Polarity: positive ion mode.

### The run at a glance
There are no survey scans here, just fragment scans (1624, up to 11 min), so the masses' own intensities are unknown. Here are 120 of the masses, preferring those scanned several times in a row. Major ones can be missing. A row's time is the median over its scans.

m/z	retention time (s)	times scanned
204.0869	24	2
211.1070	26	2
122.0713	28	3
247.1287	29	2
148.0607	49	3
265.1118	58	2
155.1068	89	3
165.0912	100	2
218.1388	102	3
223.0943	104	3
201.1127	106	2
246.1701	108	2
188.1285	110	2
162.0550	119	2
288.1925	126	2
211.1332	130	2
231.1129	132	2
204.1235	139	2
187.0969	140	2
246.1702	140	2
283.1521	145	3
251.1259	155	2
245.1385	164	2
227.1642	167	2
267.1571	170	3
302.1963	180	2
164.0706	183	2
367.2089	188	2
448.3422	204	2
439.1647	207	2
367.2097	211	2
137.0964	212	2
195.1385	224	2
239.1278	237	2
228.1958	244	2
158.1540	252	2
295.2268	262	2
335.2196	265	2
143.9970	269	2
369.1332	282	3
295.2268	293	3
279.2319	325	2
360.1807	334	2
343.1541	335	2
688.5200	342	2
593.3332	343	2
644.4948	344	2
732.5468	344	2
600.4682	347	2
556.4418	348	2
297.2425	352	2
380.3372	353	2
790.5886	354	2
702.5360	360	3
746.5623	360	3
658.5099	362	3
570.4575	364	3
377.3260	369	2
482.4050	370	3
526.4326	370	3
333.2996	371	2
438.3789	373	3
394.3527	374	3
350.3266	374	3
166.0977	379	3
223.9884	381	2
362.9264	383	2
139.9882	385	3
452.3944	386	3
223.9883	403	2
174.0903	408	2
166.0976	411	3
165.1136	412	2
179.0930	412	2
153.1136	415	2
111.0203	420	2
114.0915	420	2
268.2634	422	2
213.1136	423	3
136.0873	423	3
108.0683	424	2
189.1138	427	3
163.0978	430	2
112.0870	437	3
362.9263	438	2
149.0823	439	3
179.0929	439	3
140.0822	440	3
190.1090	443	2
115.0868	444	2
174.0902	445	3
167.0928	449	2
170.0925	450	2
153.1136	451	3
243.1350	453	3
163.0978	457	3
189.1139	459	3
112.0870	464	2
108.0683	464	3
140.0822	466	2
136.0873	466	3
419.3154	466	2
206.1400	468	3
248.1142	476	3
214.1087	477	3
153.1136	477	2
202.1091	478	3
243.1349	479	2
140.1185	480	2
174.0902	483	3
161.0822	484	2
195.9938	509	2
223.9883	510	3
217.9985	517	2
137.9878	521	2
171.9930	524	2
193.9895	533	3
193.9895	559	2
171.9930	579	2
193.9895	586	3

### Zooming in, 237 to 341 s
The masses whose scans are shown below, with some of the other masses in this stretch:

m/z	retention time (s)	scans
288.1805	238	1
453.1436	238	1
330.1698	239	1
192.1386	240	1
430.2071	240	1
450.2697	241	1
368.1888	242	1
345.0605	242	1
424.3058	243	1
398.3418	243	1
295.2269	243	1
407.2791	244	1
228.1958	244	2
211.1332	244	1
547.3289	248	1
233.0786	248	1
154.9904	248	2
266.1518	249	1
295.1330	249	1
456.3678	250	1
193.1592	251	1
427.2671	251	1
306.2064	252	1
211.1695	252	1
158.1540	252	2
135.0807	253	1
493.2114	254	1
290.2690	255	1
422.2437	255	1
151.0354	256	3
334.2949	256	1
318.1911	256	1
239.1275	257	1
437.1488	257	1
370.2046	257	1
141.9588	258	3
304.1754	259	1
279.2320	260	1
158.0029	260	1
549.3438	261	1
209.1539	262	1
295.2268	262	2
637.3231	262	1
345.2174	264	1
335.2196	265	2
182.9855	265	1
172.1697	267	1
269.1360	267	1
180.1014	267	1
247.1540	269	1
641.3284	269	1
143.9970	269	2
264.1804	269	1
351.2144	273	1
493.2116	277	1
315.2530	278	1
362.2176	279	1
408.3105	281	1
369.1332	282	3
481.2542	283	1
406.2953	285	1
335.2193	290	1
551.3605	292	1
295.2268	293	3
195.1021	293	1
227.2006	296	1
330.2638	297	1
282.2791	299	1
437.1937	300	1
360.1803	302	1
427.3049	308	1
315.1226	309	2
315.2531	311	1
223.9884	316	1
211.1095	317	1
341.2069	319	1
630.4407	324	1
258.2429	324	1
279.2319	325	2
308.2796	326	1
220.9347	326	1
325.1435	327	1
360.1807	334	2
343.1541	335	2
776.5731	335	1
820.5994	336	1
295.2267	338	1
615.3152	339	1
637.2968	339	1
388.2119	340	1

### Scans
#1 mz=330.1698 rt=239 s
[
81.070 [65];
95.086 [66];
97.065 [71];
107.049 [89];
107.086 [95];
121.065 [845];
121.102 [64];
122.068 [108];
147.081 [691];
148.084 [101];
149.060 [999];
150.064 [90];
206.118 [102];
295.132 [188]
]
Ion C19H24NO4+, likely [M+NH4]+ of C19H20O4; structure open.
Assigned peaks:
m/z 295.132 C19H19O3+ (loss of H2O + NH3)
m/z 206.118 C12H16NO2+
m/z 149.060 C9H9O2+
m/z 147.081 C10H11O+
m/z 121.102 C9H13+
m/z 121.065 C8H9O+
m/z 107.086 C8H11+
m/z 107.049 C7H7O+
m/z 97.065 C6H9O+
m/z 95.086 C7H11+
m/z 81.070 C6H9+
Candidates for C19H20O4 [M+NH4]+, with the chance of each:
O=C(CCc1cccc(O)c1)CC(=O)CCc1cccc(O)c1 (in silico) (0.21)
not listed (0.79)

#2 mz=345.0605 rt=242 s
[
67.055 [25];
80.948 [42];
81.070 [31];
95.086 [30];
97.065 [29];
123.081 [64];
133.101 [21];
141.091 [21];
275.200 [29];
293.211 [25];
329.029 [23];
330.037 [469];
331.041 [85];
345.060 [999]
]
Ion C17H13O8+, likely [M+H]+ of C17H12O8; structure open.
Assigned peaks:
m/z 345.060 precursor
m/z 330.037 C16H10O8+•
m/z 329.029 C16H9O8+ (loss of CH4)
m/z 67.055 C5H7+

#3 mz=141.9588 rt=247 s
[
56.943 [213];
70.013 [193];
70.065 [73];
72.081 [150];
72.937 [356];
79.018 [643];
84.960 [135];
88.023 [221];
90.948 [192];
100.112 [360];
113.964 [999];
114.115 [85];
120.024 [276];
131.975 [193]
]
Likely iron adduct ion: FeC3H4NO2+.

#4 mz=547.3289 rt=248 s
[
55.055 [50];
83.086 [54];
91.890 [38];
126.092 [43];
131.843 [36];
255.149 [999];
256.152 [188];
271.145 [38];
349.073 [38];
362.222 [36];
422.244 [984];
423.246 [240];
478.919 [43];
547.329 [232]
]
Ion C32H43N4O4+, likely [M+H]+ of C32H42N4O4; structure open. Likely class: Tetrapyrroles and derivatives.
Assigned peaks:
m/z 547.329 precursor
m/z 422.244 C25H32N3O3+
m/z 255.149 C16H19N2O+
m/z 126.092 C7H12NO+
m/z 83.086 C6H11+
m/z 55.055 C4H7+

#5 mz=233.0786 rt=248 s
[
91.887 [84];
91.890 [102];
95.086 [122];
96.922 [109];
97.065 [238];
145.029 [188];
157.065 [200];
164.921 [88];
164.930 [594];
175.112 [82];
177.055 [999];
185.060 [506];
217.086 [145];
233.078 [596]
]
Likely inorganic or metal-containing ion. A better scan would help confirm this.

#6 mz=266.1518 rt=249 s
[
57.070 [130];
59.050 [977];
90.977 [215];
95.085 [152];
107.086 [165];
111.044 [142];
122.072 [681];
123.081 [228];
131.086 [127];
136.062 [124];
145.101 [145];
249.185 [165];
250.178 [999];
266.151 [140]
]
Composition C13H25KNO2+; not identified further. Another ion of the same compound would help confirm this.

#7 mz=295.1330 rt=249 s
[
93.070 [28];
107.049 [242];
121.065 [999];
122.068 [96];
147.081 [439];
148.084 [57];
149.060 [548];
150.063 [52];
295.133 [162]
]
Composition C19H19O3+; not identified further.
Assigned peaks:
m/z 295.133 precursor
m/z 149.060 C9H9O2+
m/z 147.081 C10H11O+
m/z 121.065 C8H9O+
m/z 107.049 C7H7O+

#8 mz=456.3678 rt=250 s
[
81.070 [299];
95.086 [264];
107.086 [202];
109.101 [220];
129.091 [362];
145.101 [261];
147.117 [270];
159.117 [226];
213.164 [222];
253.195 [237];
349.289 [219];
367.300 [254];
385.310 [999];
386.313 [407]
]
Tentatively CC(O)C(O)CCC(C)C1CCC2C3C(O)CC4CC(O)CCC4(C)C3CC(O)C12C or a related isomer (C26H46O5, [M+NH4]+). Likely class: Steroids and steroid derivatives.
Assigned peaks:
m/z 385.310 C26H41O2+
m/z 367.300 C26H39O+
m/z 213.164 C16H21+
m/z 159.117 C12H15+
m/z 147.117 C11H15+
m/z 145.101 C11H13+
m/z 129.091 C7H13O2+
m/z 109.101 C8H13+
m/z 107.086 C8H11+
m/z 95.086 C7H11+
m/z 81.070 C6H9+
Candidates for C26H46O5 [M+NH4]+, with the chance of each:
CC(O)C(O)CCC(C)C1CCC2C3C(O)CC4CC(O)CCC4(C)C3CC(O)C12C (0.22)
CC(CCC(O)CCO)C1CCC2C3C(O)CC4CC(O)CCC4(C)C3CC(O)C12C (0.13)
not listed (0.65)

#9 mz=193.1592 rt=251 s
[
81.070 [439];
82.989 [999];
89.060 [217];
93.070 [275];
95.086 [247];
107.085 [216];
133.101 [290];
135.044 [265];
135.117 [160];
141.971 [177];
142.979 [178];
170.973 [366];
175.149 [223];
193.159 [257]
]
Tentative composition C13H21O+. A better scan would help confirm this. Much of the strong signal is not assigned to this ion.

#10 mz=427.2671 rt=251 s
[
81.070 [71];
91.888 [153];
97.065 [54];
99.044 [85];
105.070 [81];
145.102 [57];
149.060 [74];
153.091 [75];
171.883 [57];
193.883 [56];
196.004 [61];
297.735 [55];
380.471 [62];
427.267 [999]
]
Composition C21H40NaO7+; not identified further. Another ion of the same compound would help confirm this.

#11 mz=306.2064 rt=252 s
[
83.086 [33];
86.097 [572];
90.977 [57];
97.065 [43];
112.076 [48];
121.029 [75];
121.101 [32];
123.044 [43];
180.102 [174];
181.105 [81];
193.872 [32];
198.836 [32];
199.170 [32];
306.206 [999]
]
Ion C18H28NO3+, likely [M+H]+ of C18H27NO3; structure open. Likely class: Piperidines.
Assigned peaks:
m/z 306.206 precursor
m/z 199.170 C12H23O2+
m/z 180.102 C10H14NO2+
m/z 123.044 C7H7O2+
m/z 121.101 C9H13+
m/z 121.029 C7H5O2+
m/z 112.076 C6H10NO+
m/z 97.065 C6H9O+
m/z 86.097 C5H12N+
m/z 83.086 C6H11+
Candidates for C18H27NO3 [M+H]+, with the chance of each:
O=C(CCCCCCc1ccc(O)c(O)c1)N1CCCCC1 (in silico) (0.23)
not listed (0.77)

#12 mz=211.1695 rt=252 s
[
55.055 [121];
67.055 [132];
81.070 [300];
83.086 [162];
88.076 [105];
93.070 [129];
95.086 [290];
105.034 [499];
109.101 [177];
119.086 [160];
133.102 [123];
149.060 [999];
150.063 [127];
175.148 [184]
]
Ion C13H23O2+, likely [M+H]+ of C13H22O2; structure open.

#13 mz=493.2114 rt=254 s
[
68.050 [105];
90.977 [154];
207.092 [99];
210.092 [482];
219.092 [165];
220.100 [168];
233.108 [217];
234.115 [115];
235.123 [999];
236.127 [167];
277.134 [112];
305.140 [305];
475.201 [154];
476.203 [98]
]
Tentative composition C26H30ClN6O2+.
Assigned peaks:
m/z 475.201 C26H28ClN6O+ (loss of H2O)
m/z 305.140 C18H17N4O+
m/z 277.134 C18H17N2O+
m/z 235.123 C16H15N2+
m/z 234.115 C16H14N2+•
m/z 233.108 C16H13N2+
m/z 220.100 C15H12N2+•
m/z 219.092 C15H11N2+
m/z 210.092 C14H12NO+
m/z 207.092 C14H11N2+
m/z 68.050 C4H6N+

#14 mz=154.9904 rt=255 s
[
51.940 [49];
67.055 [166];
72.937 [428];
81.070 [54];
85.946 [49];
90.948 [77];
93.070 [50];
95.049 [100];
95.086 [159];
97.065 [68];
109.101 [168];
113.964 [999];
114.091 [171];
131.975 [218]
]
Likely iron adduct ion: FeC4H7N2O+.

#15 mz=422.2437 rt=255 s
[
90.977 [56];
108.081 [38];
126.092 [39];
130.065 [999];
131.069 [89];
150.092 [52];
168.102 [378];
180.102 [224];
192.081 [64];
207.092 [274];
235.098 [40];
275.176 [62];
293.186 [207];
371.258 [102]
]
Ion C25H32N3O3+, likely [M+H]+ of C25H31N3O3; structure open.
Assigned peaks:
m/z 293.186 C16H25N2O3+
m/z 275.176 C16H23N2O2+
m/z 207.092 C14H11N2+
m/z 192.081 C14H10N+
m/z 180.102 C10H14NO2+
m/z 168.102 C9H14NO2+
m/z 150.092 C9H12NO+
m/z 130.065 C9H8N+

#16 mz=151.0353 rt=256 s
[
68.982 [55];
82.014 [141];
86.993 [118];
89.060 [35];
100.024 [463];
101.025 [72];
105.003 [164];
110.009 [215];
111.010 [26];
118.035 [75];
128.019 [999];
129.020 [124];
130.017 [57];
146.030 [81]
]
Likely magnesium adduct ion: MgC5H7N2O2+.

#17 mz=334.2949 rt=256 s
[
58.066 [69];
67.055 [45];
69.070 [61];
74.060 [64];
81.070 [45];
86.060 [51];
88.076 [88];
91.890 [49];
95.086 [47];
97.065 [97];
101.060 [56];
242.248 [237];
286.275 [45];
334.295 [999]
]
Composition C18H40NO4+; not identified further. A better scan would help confirm this.
Assigned peaks:
m/z 334.295 precursor
m/z 286.275 C17H36NO2+ (loss of CH4O2)
m/z 242.248 C15H32NO+ (loss of C3H8O3)
m/z 101.060 C5H9O2+
m/z 97.065 C6H9O+
m/z 95.086 C7H11+
m/z 88.076 C4H10NO+
m/z 86.060 C4H8NO+
m/z 81.070 C6H9+
m/z 74.060 C3H8NO+
m/z 69.070 C5H9+
m/z 67.055 C5H7+
m/z 58.066 C3H8N+
Candidates for C18H40NO4 [M]+, with the chance of each:
CCCCCCCCCCCC[N+](CO)(CCO)CC(O)CO (in silico) (0.07)
CCCCCCCCCCCC[N+](CCO)(CCO)CC(O)O (in silico) (0.05)
not listed (0.88)

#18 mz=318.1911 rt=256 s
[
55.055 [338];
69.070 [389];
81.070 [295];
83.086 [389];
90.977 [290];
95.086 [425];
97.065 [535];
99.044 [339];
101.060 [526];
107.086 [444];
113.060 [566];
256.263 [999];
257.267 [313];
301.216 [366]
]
Tentative composition C15H28NO6+. A better scan would help confirm this.
Assigned peaks:
m/z 113.060 C6H9O2+
m/z 107.086 C8H11+
m/z 101.060 C5H9O2+
m/z 99.044 C5H7O2+
m/z 97.065 C6H9O+
m/z 95.086 C7H11+
m/z 83.086 C6H11+
m/z 81.070 C6H9+
m/z 69.070 C5H9+
m/z 55.055 C4H7+

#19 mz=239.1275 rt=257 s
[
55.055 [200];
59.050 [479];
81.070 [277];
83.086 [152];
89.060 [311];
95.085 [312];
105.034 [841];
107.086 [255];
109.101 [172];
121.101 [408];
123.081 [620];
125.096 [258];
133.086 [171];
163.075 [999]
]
Ion C13H19O4+, likely [M+H]+ of C13H18O4; structure open. Likely class: Benzene and substituted derivatives.
Assigned peaks:
m/z 163.075 C10H11O2+ (loss of C3H8O2)
m/z 133.086 C6H13O3+
m/z 125.096 C8H13O+
m/z 123.081 C8H11O+
m/z 121.101 C9H13+
m/z 109.101 C8H13+
m/z 107.086 C8H11+
m/z 105.034 C7H5O+
m/z 95.085 C7H11+
m/z 89.060 C4H9O2+
m/z 83.086 C6H11+
m/z 81.070 C6H9+
m/z 59.050 C3H7O+
m/z 55.055 C4H7+

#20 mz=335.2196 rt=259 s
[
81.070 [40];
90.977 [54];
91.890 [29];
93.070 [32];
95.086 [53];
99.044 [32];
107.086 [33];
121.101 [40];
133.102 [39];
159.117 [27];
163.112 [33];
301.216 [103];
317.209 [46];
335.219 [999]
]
Tentative composition C18H32NaO4+. A better scan would help confirm this.
Assigned peaks:
m/z 335.219 precursor
m/z 317.209 C18H30NaO3+ (loss of H2O)
m/z 163.112 C11H15O+
m/z 159.117 C12H15+
m/z 133.102 C10H13+
m/z 121.101 C9H13+
m/z 107.086 C8H11+
m/z 99.044 C5H7O2+
m/z 95.086 C7H11+
m/z 93.070 C7H9+
m/z 81.070 C6H9+
Candidates for C18H32O4 [M+Na]+, with the chance of each:
CCCCCC1OC1CC1OC1CCCCCCCC(=O)O (0.12)
not listed (0.88)

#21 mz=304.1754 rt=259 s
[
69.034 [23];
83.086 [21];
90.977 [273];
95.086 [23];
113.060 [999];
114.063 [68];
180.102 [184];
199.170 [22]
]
[M+NH4]+ of C14H22O6; best candidate, uncertain: C=C(C)C(=O)OCCOCCOCCOC(=O)C(=C)C. Likely class: Carboxylic acids and derivatives.
Assigned peaks:
m/z 113.060 C6H9O2+
Candidates for C14H22O6 [M+NH4]+, with the chance of each:
C=C(C)C(=O)OCCOCCOCCOC(=O)C(=C)C (0.50)
C=C(C)C(=O)OC(C)OC(C)OC(C)OC(=O)C(=C)C (0.03)
not listed (0.47)

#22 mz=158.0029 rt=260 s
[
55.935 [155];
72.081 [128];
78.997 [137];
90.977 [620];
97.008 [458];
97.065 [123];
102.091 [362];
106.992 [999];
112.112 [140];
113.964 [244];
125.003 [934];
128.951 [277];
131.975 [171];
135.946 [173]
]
No confident match or formula.

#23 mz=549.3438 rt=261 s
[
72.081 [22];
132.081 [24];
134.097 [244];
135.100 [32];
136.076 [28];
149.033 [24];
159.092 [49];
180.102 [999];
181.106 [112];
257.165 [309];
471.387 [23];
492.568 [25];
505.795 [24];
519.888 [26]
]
Tentative formulas, best first: C32H45N4O4+, score 0.18. Low-mass fragments fit 134.097 C9H12N+.

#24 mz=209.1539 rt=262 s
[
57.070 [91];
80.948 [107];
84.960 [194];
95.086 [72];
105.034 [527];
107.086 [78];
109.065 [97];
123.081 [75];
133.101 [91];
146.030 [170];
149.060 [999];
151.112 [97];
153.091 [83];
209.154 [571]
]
Tentative composition C13H21O2+. Much of the strong signal is not assigned to this ion.

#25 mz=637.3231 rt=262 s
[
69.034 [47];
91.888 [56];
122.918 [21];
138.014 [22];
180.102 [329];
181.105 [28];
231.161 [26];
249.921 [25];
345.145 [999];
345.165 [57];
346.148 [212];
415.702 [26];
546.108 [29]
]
Tentative composition C34H45N4O8+.
Assigned peaks:
m/z 345.145 C18H21N2O5+
m/z 180.102 C10H14NO2+
m/z 69.034 C4H5O+

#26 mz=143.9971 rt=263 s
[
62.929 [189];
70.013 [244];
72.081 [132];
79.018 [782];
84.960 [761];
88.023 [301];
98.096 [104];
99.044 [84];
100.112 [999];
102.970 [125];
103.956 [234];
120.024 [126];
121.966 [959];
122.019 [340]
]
Low-mass fragments fit 79.018 C5H3O+.

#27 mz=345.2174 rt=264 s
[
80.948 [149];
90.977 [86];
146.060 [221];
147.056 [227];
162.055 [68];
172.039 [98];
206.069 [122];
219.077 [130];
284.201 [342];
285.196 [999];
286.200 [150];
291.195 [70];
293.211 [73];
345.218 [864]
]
Ion C20H29N2O3+, likely [M+H]+ of C20H28N2O3; structure open.
Assigned peaks:
m/z 345.218 precursor
m/z 291.195 C18H27O3+ (loss of C2H2N2)
m/z 285.196 C18H25N2O+ (loss of C2H4O2)
m/z 284.201 C19H26NO+ (loss of CH3NO2)
m/z 219.077 C11H11N2O3+
m/z 206.069 C10H10N2O3+•
m/z 172.039 C10H6NO2+
m/z 162.055 C9H8NO2+
m/z 147.056 C8H7N2O+
m/z 146.060 C9H8NO+

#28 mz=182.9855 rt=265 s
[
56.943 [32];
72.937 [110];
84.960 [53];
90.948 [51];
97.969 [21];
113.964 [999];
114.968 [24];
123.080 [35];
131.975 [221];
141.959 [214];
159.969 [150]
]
Likely inorganic or metal-containing ion.

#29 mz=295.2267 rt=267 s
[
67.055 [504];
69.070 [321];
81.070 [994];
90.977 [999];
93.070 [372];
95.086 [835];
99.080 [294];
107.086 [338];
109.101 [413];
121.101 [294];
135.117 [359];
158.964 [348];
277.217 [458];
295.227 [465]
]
Ion C18H31O3+, likely [M+H]+ of C18H30O3; structure open.
Assigned peaks:
m/z 295.227 precursor
m/z 277.217 C18H29O2+ (loss of H2O)
m/z 135.117 C10H15+
m/z 121.101 C9H13+
m/z 109.101 C8H13+
m/z 107.086 C8H11+
m/z 99.080 C6H11O+
m/z 95.086 C7H11+
m/z 93.070 C7H9+
m/z 81.070 C6H9+
m/z 69.070 C5H9+
m/z 67.055 C5H7+

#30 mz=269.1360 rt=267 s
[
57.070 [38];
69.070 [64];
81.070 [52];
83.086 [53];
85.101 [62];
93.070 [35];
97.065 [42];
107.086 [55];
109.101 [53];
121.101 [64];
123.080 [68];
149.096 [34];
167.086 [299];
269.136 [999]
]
Composition C12H22NaO5+; not identified further. Another ion of the same compound would help confirm this.
Assigned peaks:
m/z 269.136 precursor
m/z 149.096 C10H13O+
m/z 123.080 C8H11O+
m/z 121.101 C9H13+
m/z 109.101 C8H13+
m/z 107.086 C8H11+
m/z 97.065 C6H9O+
m/z 93.070 C7H9+
m/z 85.101 C6H13+
m/z 83.086 C6H11+
m/z 81.070 C6H9+
m/z 69.070 C5H9+
m/z 57.070 C4H9+

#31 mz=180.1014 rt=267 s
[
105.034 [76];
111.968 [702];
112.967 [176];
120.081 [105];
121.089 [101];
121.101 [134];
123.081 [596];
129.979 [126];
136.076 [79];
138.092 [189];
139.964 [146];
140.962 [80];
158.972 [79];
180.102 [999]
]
Tentative composition C10H14NO2+.

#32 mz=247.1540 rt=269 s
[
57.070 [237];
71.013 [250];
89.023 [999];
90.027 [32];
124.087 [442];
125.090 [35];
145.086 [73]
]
[M+H]+ of C12H22O5; best candidate, uncertain: dibutyl (s)-malate, CCCCOC(=O)CC(O)C(=O)OCCCC. Likely class: Hydroxy acids and derivatives.
Assigned peaks:
m/z 145.086 C7H13O3+
m/z 89.023 C3H5O3+
m/z 71.013 C3H3O2+
m/z 57.070 C4H9+
Candidates for C12H22O5 [M+H]+, with the chance of each:
dibutyl (s)-malate, CCCCOC(=O)CC(O)C(=O)OCCCC (0.67)
not listed (0.33)

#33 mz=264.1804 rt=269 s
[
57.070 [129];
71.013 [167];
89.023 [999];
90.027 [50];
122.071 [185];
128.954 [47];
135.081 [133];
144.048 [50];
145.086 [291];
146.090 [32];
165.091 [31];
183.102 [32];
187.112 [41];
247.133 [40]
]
Comes out with scan 32, and together they fit one molecule, C12H22O5, as [M+H]+ there and [M+NH4]+ here. Likely dibutyl (s)-malate, CCCCOC(=O)CC(O)C(=O)OCCCC (C12H22O5, [M+NH4]+).
Assigned peaks:
m/z 145.086 C7H13O3+
m/z 135.081 C9H11O+
m/z 89.023 C3H5O3+
m/z 71.013 C3H3O2+
m/z 57.070 C4H9+ (piece *CCCC)
Candidates for C12H22O5 [M+NH4]+, with the chance of each:
dibutyl (s)-malate, CCCCOC(=O)CC(O)C(=O)OCCCC (0.70)
not listed (0.30)

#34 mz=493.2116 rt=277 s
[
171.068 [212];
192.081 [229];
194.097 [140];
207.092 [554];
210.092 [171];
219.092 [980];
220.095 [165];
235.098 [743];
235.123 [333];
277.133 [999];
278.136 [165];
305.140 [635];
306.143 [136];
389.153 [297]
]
Ion C26H30ClN6O2+, likely [M+H]+ of C26H29ClN6O2; structure open.
Assigned peaks:
m/z 389.153 C23H22ClN4+
m/z 305.140 C18H17N4O+
m/z 277.133 C18H17N2O+
m/z 235.123 C16H15N2+
m/z 235.098 C14H11N4+
m/z 219.092 C15H11N2+
m/z 210.092 C14H12NO+
m/z 207.092 C14H11N2+
m/z 194.097 C14H12N+
m/z 192.081 C14H10N+
m/z 171.068 C8H12ClN2+

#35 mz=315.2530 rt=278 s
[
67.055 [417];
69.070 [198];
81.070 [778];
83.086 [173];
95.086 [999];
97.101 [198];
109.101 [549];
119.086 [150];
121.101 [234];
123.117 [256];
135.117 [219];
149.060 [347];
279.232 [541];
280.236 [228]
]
Ion C18H35O4+, likely [M+H]+ of C18H34O4; structure open. Likely class: Fatty Acyls.
Assigned peaks:
m/z 279.232 C18H31O2+ (loss of 2 H2O)
m/z 135.117 C10H15+
m/z 123.117 C9H15+
m/z 121.101 C9H13+
m/z 119.086 C9H11+
m/z 109.101 C8H13+
m/z 97.101 C7H13+
m/z 95.086 C7H11+
m/z 83.086 C6H11+
m/z 81.070 C6H9+
m/z 69.070 C5H9+
m/z 67.055 C5H7+

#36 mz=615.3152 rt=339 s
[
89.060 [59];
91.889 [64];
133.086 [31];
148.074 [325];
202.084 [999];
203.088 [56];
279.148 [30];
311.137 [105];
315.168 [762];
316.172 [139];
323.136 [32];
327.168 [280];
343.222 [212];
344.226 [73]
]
Ion C33H44N4NaO6+, likely [M+Na]+ of C33H44N4O6; structure open. Likely class: Tetrapyrroles and derivatives.
Assigned peaks:
m/z 343.222 C17H31N2O5+
m/z 327.168 C17H24N2NaO3+
m/z 315.168 C16H24N2NaO3+
m/z 311.137 C16H20N2NaO3+
m/z 202.084 C10H13NNaO2+
m/z 148.074 C7H11NNaO+
Candidates for C33H44N4O6 [M+Na]+, with the chance of each:
C=CC1=C(C)C(Cc2[nH]c(CC3=C(CCC(=O)O)C(C)C(=CC4NC(=O)C(C)C4CC)N3)c(CCC(=O)O)c2C)NC1=O (0.14)
not listed (0.86)

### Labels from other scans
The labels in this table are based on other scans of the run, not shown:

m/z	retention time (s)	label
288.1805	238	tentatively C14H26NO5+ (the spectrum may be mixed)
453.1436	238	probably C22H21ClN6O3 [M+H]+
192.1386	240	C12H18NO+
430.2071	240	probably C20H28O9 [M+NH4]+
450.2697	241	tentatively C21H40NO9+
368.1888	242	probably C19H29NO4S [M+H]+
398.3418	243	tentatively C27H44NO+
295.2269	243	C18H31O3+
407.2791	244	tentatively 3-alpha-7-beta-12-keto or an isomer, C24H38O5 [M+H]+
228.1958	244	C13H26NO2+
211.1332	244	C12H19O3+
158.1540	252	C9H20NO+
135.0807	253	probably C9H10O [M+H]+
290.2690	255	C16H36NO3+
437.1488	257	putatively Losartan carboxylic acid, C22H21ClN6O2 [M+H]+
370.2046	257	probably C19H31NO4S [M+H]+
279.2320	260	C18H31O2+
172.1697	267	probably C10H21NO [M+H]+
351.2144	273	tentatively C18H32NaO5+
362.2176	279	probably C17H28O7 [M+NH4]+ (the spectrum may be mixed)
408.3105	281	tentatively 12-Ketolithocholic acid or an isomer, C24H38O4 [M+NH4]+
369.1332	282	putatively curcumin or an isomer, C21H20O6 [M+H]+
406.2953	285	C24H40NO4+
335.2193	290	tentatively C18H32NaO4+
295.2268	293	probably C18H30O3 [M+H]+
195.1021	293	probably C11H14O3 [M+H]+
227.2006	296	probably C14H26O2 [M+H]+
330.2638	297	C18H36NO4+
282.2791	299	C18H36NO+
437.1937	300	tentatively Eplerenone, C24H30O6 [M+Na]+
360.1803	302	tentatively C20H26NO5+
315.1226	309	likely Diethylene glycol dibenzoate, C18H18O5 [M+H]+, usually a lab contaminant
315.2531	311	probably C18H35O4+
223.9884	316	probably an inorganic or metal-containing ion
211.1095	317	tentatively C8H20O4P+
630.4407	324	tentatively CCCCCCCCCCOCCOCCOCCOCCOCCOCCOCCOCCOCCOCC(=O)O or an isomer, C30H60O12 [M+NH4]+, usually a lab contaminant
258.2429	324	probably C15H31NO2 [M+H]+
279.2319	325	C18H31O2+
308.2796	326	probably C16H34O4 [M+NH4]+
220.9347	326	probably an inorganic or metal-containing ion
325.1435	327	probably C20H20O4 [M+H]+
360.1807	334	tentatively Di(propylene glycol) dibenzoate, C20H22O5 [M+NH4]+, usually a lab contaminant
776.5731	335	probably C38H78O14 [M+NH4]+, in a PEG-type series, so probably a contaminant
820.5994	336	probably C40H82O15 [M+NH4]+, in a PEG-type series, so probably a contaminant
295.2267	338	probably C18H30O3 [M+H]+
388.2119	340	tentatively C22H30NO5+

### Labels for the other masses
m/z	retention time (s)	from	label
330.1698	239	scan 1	probably C19H20O4 [M+NH4]+
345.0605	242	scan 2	probably C17H12O8 [M+H]+
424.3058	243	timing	probably [M+NH4]+ of the molecule that gives 407.2791 (tentatively 3-alpha-7-beta-12-keto or an isomer)
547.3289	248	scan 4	probably C32H42N4O4 [M+H]+
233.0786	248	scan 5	probably an inorganic or metal-containing ion
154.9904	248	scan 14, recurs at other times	probably an iron adduct ion (perhaps background, or a peak's tail)
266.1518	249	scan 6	probably C13H25KNO2+
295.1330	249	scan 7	C19H19O3+
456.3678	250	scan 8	tentatively CC(O)C(O)CCC(C)C1CCC2C3C(O)CC4CC(O)CCC4(C)C3CC(O)C12C or an isomer, C26H46O5 [M+NH4]+
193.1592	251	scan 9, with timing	probably [M+H-H2O]+ of the molecule that gives 211.1695 (C13H22O2)
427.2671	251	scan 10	probably C21H40NaO7+
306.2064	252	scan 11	probably C18H27NO3 [M+H]+
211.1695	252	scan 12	probably C13H22O2 [M+H]+
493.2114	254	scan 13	tentatively C26H30ClN6O2+
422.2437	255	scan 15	probably C25H31N3O3 [M+H]+
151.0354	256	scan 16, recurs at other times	probably a magnesium adduct ion (perhaps background, or a peak's tail)
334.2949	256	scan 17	probably C18H40NO4+
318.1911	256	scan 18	tentatively C15H28NO6+
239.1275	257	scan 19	probably C13H18O4 [M+H]+
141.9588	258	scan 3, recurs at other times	probably an iron adduct ion (perhaps background, or a peak's tail)
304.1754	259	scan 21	tentatively C=C(C)C(=O)OCCOCCOCCOC(=O)C(=C)C, C14H22O6 [M+NH4]+, usually a lab contaminant
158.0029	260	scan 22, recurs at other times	unknown (perhaps background, or a peak's tail)
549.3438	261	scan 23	unknown
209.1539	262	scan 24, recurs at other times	tentatively C13H21O2+ (the spectrum may be mixed) (perhaps background, or a peak's tail)
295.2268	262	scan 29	probably C18H30O3 [M+H]+
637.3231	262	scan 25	tentatively C34H45N4O8+
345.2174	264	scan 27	probably C20H28N2O3 [M+H]+
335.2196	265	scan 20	tentatively C18H32NaO4+
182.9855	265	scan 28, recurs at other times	probably an inorganic or metal-containing ion (perhaps background, or a peak's tail)
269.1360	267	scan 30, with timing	probably [M+Na]+ of the molecule that gives 264.1804 (likely dibutyl (s)-malate), usually a lab contaminant
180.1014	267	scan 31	tentatively C10H14NO2+
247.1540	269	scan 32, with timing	probably [M+H]+ of the molecule that gives 264.1804 (likely dibutyl (s)-malate), usually a lab contaminant
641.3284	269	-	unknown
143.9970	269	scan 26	unknown
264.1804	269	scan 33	likely dibutyl (s)-malate, C12H22O5 [M+NH4]+, usually a lab contaminant
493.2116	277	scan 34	probably C26H29ClN6O2 [M+H]+
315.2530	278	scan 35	probably C18H34O4 [M+H]+
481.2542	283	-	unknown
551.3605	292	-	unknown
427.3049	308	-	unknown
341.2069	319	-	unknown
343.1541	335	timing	probably [M+H]+ of the molecule that gives 360.1807 (tentatively Di(propylene glycol) dibenzoate), usually a lab contaminant
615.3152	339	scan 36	probably C33H44N4O6 [M+Na]+
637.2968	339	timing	probably [M+2Na-H]+ of the molecule that gives 615.3152 (C33H44N4O6)

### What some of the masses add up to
- At 244 s, 2 masses probably come from one molecule, tentatively 3-alpha-7-beta-12-keto or an isomer (C24H38O5): 407.2791 [M+H]+ and 424.3058 [M+NH4]+.
- At 252 s, 2 masses probably come from one molecule, C13H22O2: 211.1695 [M+H]+ and 193.1592 [M+H-H2O]+.
- At 269 s, 3 masses probably come from one molecule, likely dibutyl (s)-malate (C12H22O5), usually a lab contaminant: 264.1804 [M+NH4]+, 247.1540 [M+H]+ and 269.1360 [M+Na]+.
- At 334 s, 2 masses probably come from one molecule, tentatively Di(propylene glycol) dibenzoate (C20H22O5), usually a lab contaminant: 360.1807 [M+NH4]+ and 343.1541 [M+H]+.
- At 339 s, 2 masses probably come from one molecule, C33H44N4O6: 615.3152 [M+Na]+ and 637.2968 [M+2Na-H]+.